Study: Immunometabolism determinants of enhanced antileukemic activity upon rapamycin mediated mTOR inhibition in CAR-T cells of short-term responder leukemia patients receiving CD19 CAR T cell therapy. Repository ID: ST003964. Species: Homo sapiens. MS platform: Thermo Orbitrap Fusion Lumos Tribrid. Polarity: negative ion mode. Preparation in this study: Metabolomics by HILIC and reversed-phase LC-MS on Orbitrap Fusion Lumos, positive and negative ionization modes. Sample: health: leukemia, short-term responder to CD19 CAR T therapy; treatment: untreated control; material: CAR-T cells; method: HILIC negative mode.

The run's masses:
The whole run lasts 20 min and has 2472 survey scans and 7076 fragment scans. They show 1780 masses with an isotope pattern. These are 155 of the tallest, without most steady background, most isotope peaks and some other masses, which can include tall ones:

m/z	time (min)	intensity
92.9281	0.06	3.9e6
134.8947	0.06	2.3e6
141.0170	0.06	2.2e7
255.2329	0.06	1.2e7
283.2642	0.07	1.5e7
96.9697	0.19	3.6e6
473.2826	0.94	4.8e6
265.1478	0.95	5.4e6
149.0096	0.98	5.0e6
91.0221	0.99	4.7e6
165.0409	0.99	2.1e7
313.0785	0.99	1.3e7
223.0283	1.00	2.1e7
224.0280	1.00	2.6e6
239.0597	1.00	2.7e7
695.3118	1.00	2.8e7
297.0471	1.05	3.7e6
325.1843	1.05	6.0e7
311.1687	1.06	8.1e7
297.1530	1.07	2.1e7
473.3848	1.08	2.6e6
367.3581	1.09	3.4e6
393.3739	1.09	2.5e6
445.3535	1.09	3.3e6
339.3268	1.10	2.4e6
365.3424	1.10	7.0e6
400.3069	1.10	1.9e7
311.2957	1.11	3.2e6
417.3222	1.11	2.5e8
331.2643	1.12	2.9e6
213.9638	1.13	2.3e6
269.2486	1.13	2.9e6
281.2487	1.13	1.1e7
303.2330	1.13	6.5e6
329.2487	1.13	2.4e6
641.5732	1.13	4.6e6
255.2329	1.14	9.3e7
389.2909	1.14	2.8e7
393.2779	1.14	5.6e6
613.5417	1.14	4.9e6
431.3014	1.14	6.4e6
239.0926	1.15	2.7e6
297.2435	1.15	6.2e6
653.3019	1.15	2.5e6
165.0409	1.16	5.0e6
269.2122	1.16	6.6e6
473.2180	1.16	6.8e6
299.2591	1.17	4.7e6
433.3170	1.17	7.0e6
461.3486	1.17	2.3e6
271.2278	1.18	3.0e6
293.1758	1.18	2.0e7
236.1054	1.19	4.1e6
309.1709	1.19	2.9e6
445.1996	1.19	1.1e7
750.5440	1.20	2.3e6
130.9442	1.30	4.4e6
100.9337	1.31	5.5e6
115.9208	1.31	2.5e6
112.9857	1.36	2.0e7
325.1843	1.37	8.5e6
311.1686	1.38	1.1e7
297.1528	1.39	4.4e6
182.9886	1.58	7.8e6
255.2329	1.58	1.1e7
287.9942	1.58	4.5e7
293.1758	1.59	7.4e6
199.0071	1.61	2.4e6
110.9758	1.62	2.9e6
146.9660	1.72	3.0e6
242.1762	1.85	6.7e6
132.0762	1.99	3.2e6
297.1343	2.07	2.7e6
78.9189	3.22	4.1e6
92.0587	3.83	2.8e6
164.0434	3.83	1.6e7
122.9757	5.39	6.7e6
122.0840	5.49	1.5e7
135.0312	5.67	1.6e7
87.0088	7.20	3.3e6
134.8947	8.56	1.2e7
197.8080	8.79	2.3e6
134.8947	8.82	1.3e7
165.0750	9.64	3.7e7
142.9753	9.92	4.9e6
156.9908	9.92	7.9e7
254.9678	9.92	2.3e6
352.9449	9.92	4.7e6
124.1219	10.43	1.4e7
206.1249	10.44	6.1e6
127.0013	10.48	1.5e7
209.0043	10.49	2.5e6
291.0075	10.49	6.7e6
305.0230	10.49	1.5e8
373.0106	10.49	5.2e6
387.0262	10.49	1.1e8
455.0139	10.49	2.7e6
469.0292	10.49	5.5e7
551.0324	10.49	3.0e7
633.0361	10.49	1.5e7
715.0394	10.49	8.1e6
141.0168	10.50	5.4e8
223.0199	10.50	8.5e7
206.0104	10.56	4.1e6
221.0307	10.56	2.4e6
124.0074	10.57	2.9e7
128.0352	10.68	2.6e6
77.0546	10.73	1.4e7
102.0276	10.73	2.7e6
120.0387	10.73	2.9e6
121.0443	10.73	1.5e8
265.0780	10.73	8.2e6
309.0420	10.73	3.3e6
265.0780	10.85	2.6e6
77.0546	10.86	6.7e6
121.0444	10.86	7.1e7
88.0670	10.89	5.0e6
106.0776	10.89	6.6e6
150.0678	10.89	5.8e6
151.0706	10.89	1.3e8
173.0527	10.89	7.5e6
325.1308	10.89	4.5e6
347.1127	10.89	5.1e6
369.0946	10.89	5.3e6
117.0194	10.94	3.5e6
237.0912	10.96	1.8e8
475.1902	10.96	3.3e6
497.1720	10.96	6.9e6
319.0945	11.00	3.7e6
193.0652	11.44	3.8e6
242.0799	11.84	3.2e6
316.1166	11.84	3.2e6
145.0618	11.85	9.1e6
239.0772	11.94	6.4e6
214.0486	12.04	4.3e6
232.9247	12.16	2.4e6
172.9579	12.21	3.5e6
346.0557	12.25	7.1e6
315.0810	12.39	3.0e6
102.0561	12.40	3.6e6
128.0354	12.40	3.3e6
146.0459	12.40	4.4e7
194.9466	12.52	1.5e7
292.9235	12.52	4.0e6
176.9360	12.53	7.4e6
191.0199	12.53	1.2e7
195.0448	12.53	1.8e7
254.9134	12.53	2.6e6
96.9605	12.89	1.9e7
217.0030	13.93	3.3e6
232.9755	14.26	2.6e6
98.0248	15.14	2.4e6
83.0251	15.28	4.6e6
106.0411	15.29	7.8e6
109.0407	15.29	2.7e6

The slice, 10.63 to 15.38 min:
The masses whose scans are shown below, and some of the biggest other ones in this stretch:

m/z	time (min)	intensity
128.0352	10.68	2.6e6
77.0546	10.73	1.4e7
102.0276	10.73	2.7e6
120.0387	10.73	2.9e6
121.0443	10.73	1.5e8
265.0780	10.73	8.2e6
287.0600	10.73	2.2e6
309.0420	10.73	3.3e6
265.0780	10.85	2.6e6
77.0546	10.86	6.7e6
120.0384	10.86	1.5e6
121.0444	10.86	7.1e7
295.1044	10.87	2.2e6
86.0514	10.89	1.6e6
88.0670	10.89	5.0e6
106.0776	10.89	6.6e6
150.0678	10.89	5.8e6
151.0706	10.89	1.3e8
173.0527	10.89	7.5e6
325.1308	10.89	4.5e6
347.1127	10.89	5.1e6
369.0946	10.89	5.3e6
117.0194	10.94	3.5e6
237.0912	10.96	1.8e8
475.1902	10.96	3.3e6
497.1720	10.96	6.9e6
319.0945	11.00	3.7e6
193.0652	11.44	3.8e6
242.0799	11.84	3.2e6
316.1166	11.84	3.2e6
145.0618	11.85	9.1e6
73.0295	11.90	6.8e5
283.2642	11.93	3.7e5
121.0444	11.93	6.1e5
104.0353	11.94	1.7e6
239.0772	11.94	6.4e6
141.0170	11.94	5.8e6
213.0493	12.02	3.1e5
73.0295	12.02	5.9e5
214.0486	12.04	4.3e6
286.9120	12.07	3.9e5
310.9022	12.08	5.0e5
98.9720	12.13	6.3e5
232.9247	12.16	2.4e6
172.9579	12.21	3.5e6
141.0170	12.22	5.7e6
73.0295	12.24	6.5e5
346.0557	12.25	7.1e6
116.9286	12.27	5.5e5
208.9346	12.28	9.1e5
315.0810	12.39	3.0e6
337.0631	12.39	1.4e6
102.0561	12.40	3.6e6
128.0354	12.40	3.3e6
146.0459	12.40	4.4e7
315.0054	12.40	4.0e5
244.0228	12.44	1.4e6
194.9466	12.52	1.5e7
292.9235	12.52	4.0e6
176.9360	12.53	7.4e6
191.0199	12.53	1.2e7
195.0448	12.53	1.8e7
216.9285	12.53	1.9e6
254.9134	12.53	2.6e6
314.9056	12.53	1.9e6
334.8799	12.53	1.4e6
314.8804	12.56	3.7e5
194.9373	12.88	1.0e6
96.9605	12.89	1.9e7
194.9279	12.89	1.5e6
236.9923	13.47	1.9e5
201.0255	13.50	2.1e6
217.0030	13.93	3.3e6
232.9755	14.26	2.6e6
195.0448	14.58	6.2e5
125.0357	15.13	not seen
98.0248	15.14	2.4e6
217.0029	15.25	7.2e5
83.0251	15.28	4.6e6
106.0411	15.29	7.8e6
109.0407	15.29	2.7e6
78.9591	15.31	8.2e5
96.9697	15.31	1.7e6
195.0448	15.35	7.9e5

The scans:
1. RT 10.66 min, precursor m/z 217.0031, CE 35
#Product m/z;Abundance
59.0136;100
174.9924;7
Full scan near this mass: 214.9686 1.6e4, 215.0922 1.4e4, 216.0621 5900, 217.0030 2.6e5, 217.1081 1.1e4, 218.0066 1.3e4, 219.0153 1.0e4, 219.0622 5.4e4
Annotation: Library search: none. Ranked ion formulas (unconfirmed): C4H11O6P2-, score 0.38; C5H5N4O4S-, score 0.09. Low-mass fragments fit 59.0136 C2H3O2-.

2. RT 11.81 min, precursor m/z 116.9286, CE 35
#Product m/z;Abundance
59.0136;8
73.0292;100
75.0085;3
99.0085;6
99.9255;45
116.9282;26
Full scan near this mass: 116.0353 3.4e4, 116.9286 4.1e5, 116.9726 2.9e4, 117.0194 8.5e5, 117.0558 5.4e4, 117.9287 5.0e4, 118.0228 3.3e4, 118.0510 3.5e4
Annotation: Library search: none. No formula scored well. The spectrum may be mixed.

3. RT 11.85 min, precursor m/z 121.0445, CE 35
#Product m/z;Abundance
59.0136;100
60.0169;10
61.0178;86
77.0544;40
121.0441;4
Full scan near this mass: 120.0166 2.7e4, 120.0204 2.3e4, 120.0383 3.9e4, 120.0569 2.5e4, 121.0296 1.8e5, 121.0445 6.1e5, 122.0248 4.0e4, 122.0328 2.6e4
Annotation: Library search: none. No formula scored well. Losses from the precursor: CO2 to 77.0544.

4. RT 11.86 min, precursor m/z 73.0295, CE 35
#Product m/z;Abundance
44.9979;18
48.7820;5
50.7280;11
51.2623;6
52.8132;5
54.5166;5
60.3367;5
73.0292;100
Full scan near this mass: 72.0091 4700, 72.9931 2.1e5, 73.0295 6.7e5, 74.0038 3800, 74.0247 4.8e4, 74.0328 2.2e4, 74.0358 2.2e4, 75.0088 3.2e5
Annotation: Composition C3H5O2-; not identified further. A better scan would help confirm this.

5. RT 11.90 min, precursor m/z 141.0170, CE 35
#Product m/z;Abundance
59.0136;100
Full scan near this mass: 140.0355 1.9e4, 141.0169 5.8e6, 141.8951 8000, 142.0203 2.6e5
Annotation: Likely salt cluster ion: C4H6O4Na-. A better scan would help confirm this.

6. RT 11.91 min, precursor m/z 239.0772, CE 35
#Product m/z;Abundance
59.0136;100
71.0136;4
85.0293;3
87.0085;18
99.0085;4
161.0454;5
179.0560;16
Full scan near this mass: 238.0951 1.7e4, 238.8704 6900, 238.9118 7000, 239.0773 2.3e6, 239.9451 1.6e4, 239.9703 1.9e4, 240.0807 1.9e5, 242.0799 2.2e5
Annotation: Likely myo-Inositol, OC1C(O)C(O)C(O)C(O)C1O or a close isomer (C6H12O6, [M+CH3COO]-). Likely class: Organooxygen compounds.
Peak formulas, by exact mass:
- 59.0136 C2H3O2-
- 87.0085 C3H3O3-
- 99.0085 C4H3O3-
- 161.0454 C6H9O5- (loss of C2H6O3)
- 179.0560 C6H11O6- (loss of C2H4O2)

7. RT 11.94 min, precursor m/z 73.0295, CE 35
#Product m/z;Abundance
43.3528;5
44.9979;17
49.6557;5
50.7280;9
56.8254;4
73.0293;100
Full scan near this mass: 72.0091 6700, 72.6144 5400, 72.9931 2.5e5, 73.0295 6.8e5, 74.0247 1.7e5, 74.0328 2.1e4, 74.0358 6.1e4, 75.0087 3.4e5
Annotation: Composition C3H5O2-; not identified further. A better scan would help confirm this.

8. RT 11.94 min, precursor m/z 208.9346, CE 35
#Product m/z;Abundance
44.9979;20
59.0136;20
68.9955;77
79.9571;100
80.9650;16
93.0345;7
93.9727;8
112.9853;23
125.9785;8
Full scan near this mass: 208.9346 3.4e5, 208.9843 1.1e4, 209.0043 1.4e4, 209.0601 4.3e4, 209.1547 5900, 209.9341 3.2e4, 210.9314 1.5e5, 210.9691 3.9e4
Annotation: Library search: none. No formula scored well.

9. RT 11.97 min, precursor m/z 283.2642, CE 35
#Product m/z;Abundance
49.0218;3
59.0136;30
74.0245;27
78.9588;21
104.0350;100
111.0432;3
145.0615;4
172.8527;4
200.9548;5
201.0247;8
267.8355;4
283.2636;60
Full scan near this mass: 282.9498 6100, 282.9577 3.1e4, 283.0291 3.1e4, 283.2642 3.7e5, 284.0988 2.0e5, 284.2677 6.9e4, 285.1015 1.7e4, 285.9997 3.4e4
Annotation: Composition C18H35O2-; not identified further. Much of the strong signal is not assigned to this ion.

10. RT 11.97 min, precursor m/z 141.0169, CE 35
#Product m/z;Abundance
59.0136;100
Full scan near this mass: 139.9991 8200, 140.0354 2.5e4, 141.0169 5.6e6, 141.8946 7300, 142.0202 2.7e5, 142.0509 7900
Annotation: Likely salt cluster ion: C4H6O4Na-. A better scan would help confirm this.

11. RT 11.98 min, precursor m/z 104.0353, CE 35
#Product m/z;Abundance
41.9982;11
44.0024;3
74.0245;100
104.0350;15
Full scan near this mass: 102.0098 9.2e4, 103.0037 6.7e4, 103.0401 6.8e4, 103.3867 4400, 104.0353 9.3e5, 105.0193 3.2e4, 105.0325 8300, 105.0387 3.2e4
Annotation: Tentatively SERINE, NC(CO)C(=O)O (C3H7NO3, [M-H]-). Likely class: Carboxylic acids and derivatives.
Peak formulas, by exact mass:
- 41.9982 CNO- (loss of C2H6O2)
- 74.0245 C2H4NO2- (loss of CH2O)
- 104.0350 C3H6NO3- precursor
Ranked candidates for C3H7NO3 [M-H]-:
- SERINE, NC(CO)C(=O)O 0.52
- other 0.48

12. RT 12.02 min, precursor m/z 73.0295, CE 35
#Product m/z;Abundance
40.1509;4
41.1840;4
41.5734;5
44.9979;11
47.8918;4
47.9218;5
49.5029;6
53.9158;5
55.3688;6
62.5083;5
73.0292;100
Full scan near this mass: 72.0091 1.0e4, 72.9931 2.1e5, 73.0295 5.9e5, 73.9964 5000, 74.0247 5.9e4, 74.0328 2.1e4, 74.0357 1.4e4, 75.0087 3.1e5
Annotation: Composition C3H5O2-; not identified further.

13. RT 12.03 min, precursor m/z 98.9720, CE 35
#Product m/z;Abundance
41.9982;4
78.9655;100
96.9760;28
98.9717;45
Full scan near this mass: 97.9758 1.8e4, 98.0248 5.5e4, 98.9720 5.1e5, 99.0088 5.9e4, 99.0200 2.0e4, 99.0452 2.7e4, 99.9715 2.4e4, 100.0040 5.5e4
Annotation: Likely inorganic or metal-containing ion.

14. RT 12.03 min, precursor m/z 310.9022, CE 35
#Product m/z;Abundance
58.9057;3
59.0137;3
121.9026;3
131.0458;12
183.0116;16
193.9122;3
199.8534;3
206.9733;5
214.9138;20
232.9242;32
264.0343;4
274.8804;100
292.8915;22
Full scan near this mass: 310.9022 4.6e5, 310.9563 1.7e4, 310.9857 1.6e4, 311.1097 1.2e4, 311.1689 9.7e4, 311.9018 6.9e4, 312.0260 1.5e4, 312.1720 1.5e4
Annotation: Likely inorganic or metal-containing ion.

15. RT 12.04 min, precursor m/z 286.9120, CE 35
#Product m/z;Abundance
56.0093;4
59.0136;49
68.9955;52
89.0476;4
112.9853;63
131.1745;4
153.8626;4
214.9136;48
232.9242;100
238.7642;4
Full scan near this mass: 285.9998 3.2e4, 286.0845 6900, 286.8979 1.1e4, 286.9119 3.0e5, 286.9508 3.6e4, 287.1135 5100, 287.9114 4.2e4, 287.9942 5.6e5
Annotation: Likely inorganic or metal-containing ion.

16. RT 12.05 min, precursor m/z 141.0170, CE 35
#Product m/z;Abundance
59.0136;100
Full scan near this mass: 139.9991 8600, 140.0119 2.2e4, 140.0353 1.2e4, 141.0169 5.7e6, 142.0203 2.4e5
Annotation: Likely salt cluster ion: C4H6O4Na-. A better scan would help confirm this.

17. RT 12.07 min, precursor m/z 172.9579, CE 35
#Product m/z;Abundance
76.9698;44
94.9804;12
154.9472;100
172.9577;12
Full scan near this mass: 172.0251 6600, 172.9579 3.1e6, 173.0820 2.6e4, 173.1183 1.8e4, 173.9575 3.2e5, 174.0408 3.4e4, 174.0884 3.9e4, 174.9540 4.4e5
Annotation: Likely inorganic or metal-containing ion.

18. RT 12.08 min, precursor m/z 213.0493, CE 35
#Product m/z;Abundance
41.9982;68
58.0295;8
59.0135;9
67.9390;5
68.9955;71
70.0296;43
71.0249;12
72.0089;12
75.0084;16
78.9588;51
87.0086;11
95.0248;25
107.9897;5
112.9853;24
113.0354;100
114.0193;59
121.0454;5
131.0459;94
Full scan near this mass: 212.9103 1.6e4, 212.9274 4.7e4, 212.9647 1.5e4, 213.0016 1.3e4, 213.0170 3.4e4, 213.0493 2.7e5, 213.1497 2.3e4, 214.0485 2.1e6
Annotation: Tentatively Glutamine, NC(=O)CCC(N)C(=O)O (C5H10N2O3, [M-H+HCOONa]-). Likely class: Carboxylic acids and derivatives. Another ion of the same compound would help confirm this.
Peak formulas, by exact mass:
- 41.9982 CNO-
- 58.0295 C2H4NO-
- 59.0135 C2H3O2-
- 68.9955 CH2NaO2-
- 70.0296 C3H4NO-
- 71.0249 C2H3N2O-
- 72.0089 C2H2NO2-
- 75.0084 C2H3O3-
- 87.0086 C3H3O3-
- 95.0248 C4H3N2O-
- 112.9853 C2H2NaO4-
- 113.0354 C4H5N2O2-
- 114.0193 C4H4NO3- (loss of C2H6NNaO2)
- 131.0459 C4H7N2O3- (loss of C2H3NaO2)

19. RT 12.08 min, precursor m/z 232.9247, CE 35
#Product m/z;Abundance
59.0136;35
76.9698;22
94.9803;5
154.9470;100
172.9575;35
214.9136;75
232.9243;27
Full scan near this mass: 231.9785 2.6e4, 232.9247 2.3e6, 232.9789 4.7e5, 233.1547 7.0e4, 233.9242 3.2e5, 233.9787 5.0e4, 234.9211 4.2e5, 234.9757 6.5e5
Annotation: Likely inorganic or metal-containing ion.

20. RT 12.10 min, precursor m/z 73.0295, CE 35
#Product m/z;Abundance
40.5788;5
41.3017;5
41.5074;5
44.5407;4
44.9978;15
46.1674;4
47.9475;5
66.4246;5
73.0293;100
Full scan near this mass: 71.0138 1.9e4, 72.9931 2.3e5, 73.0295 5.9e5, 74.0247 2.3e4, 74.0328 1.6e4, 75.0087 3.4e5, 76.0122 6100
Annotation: Composition C3H5O2-; not identified further. A better scan would help confirm this.

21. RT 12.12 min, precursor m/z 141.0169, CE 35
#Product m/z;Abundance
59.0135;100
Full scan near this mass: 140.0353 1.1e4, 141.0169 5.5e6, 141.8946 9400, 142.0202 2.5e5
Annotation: Likely salt cluster ion: C4H6O4Na-. A better scan would help confirm this.

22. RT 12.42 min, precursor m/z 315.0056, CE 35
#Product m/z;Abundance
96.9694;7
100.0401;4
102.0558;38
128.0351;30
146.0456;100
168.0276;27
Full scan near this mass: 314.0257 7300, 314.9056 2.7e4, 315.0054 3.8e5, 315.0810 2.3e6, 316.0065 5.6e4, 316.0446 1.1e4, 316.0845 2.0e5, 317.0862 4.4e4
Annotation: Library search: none. Ranked ion formulas (unconfirmed): C7H12N2O8PS-, score 0.83. If right, neutral C7H13N2O8PS, [M-H]-. If C7H12N2O8PS-: assigned ions: 146.0456 C5H8NO4-, 128.0351 C5H6NO3-, 102.0558 C4H8NO2-, 96.9694 H2O4P-. The spectrum may be mixed.

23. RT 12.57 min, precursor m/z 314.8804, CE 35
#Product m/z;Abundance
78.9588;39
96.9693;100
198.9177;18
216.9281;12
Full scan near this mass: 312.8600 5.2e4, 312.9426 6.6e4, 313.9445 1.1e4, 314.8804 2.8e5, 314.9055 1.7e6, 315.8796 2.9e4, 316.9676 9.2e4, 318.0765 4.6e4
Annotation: Likely inorganic or metal-containing ion. The spectrum may be mixed.

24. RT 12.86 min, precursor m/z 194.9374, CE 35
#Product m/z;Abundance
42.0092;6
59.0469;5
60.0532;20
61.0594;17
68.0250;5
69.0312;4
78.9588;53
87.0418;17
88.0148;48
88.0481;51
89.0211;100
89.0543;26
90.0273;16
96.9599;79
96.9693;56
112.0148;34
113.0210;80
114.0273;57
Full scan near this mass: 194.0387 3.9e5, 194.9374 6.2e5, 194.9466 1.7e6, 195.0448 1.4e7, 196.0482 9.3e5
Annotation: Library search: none. No formula scored well. Losses from the precursor: H3PO4 to 96.9599. The spectrum may be mixed.

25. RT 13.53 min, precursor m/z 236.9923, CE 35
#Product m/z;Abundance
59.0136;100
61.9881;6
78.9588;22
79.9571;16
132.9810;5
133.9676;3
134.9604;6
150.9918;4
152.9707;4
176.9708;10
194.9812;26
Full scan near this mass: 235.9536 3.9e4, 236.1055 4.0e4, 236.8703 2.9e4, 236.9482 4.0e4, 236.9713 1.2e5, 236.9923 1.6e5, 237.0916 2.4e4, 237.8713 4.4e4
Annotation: Likely inorganic or metal-containing ion. The spectrum may be mixed.

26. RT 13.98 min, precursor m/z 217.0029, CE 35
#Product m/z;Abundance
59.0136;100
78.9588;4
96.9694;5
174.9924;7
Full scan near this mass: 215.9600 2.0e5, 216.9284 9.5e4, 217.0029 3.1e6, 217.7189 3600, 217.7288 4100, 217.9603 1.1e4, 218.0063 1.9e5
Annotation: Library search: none. Ranked ion formulas (unconfirmed): C4H11O6P2-, score 0.30. Low-mass fragments fit 59.0136 C2H3O2-.

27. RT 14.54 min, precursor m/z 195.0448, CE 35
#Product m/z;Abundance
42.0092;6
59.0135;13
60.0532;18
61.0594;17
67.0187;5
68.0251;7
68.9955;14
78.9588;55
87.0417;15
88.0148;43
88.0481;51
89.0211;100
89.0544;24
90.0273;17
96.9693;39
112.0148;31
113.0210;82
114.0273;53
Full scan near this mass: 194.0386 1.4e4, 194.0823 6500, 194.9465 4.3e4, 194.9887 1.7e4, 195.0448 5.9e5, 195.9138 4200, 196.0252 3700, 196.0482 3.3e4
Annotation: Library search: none. No formula scored well. Low-mass fragments fit 68.0251 C2H2N3-, 59.0135 C2H3O2-.

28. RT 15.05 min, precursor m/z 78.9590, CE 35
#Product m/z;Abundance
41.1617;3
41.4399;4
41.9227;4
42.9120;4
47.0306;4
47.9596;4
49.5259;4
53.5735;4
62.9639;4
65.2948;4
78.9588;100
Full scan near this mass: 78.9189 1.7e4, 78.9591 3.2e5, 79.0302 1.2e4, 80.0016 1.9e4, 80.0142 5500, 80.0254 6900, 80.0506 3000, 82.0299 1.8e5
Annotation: Likely inorganic or metal-containing ion.

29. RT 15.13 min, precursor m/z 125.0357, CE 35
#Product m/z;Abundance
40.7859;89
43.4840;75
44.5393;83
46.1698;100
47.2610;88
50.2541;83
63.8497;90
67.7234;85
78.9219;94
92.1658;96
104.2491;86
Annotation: Composition C5H5N2O2-; not identified further. A better scan would help confirm this. Much of the strong signal is not assigned to this ion.

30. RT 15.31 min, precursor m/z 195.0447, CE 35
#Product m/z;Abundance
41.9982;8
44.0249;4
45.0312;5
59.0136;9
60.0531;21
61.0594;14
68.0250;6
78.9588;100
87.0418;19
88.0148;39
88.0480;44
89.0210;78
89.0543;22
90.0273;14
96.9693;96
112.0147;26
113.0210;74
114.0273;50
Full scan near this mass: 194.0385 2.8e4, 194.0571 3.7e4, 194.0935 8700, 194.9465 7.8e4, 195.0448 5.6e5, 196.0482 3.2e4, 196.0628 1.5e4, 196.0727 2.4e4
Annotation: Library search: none. No formula scored well. Low-mass fragments fit 68.0250 C2H2N3-, 59.0136 C2H3O2-.

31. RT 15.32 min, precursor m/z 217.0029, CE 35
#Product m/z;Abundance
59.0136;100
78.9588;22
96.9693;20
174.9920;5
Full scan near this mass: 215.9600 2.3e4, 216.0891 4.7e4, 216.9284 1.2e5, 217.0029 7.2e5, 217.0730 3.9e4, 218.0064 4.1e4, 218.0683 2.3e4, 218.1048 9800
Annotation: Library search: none. Ranked ion formulas (unconfirmed): C4H11O6P2-, score 0.24. Low-mass fragments fit 59.0136 C2H3O2-.

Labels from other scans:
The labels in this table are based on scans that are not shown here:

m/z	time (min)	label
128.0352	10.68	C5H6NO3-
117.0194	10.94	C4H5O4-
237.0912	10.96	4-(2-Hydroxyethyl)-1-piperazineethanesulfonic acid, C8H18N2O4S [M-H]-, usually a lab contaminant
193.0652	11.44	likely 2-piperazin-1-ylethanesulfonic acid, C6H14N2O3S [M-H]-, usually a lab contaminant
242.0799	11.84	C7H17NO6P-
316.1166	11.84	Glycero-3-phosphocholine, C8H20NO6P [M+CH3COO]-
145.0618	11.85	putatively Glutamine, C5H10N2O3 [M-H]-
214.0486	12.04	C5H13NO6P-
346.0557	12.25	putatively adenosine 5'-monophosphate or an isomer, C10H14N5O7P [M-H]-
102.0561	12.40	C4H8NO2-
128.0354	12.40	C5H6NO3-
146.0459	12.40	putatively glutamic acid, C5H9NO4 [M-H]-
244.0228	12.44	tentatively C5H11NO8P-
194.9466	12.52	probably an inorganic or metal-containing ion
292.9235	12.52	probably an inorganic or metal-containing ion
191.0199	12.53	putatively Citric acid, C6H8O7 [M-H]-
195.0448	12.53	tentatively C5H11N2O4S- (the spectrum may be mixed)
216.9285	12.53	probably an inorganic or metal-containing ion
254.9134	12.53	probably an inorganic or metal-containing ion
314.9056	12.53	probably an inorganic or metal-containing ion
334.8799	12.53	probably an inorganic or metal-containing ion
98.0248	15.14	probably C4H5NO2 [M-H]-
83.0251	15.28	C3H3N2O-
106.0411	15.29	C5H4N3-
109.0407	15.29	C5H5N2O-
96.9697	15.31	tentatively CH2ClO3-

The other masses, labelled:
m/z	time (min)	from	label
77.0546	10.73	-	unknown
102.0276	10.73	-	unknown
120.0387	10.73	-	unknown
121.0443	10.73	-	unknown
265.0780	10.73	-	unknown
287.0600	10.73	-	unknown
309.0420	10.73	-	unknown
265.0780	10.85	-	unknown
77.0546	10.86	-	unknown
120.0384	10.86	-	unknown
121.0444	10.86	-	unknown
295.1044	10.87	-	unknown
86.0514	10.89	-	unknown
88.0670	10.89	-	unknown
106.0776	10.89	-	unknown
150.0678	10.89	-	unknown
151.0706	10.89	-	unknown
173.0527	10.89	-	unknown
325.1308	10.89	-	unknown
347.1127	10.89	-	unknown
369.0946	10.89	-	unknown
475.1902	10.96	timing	probably [2M-H]- of the molecule that gives 237.0912 (C8H18N2O4S), usually a lab contaminant
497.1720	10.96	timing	probably [2M+Na-2H]- of the molecule that gives 237.0912 (C8H18N2O4S), usually a lab contaminant
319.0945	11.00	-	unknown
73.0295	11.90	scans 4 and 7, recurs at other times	probably C3H5O2- (perhaps background, or a peak's tail)
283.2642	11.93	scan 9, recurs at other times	probably C18H35O2- (the spectrum may be mixed) (perhaps background, or a peak's tail)
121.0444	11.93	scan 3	unknown
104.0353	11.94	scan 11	tentatively SERINE, C3H7NO3 [M-H]-
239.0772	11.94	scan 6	likely myo-Inositol or an isomer, C6H12O6 [M+CH3COO]-
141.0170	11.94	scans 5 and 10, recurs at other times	probably a salt cluster ion (perhaps background, or a peak's tail)
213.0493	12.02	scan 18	tentatively Glutamine, C5H10N2O3 [M-H+HCOONa]-
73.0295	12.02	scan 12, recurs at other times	probably C3H5O2- (perhaps background, or a peak's tail)
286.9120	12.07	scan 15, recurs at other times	probably an inorganic or metal-containing ion (perhaps background, or a peak's tail)
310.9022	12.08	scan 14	probably an inorganic or metal-containing ion
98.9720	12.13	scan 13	probably an inorganic or metal-containing ion
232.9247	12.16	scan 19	probably an inorganic or metal-containing ion
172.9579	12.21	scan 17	probably an inorganic or metal-containing ion
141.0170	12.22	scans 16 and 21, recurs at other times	probably a salt cluster ion (perhaps background, or a peak's tail)
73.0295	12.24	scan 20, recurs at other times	probably C3H5O2- (perhaps background, or a peak's tail)
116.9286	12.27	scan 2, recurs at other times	unknown (perhaps background, or a peak's tail)
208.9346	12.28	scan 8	unknown
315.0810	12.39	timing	probably [2M+Na-2H]- of the molecule that gives 146.0459 (putatively glutamic acid)
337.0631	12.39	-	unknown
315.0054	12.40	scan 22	unknown
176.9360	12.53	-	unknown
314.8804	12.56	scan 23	probably an inorganic or metal-containing ion
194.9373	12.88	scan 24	unknown
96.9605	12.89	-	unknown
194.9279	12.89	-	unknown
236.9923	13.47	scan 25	probably an inorganic or metal-containing ion
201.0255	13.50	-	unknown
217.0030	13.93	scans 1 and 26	unknown
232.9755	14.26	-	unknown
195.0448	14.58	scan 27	unknown
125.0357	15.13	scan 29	probably C5H5N2O2- (the spectrum may be mixed) (not in the survey scan, so doubtful)
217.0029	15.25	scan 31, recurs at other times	unknown (perhaps background, or a peak's tail)
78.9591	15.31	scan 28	probably an inorganic or metal-containing ion
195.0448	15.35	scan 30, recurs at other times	unknown (perhaps background, or a peak's tail)

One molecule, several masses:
- At 10.96 min, 3 masses probably come from one molecule, 4-(2-Hydroxyethyl)-1-piperazineethanesulfonic acid (C8H18N2O4S), usually a lab contaminant: 237.0912 [M-H]-, 475.1902 [2M-H]- and 497.1720 [2M+Na-2H]-.
- At 12.40 min, 2 masses probably come from one molecule, putatively glutamic acid (C5H9NO4): 146.0459 [M-H]- and 315.0810 [2M+Na-2H]-.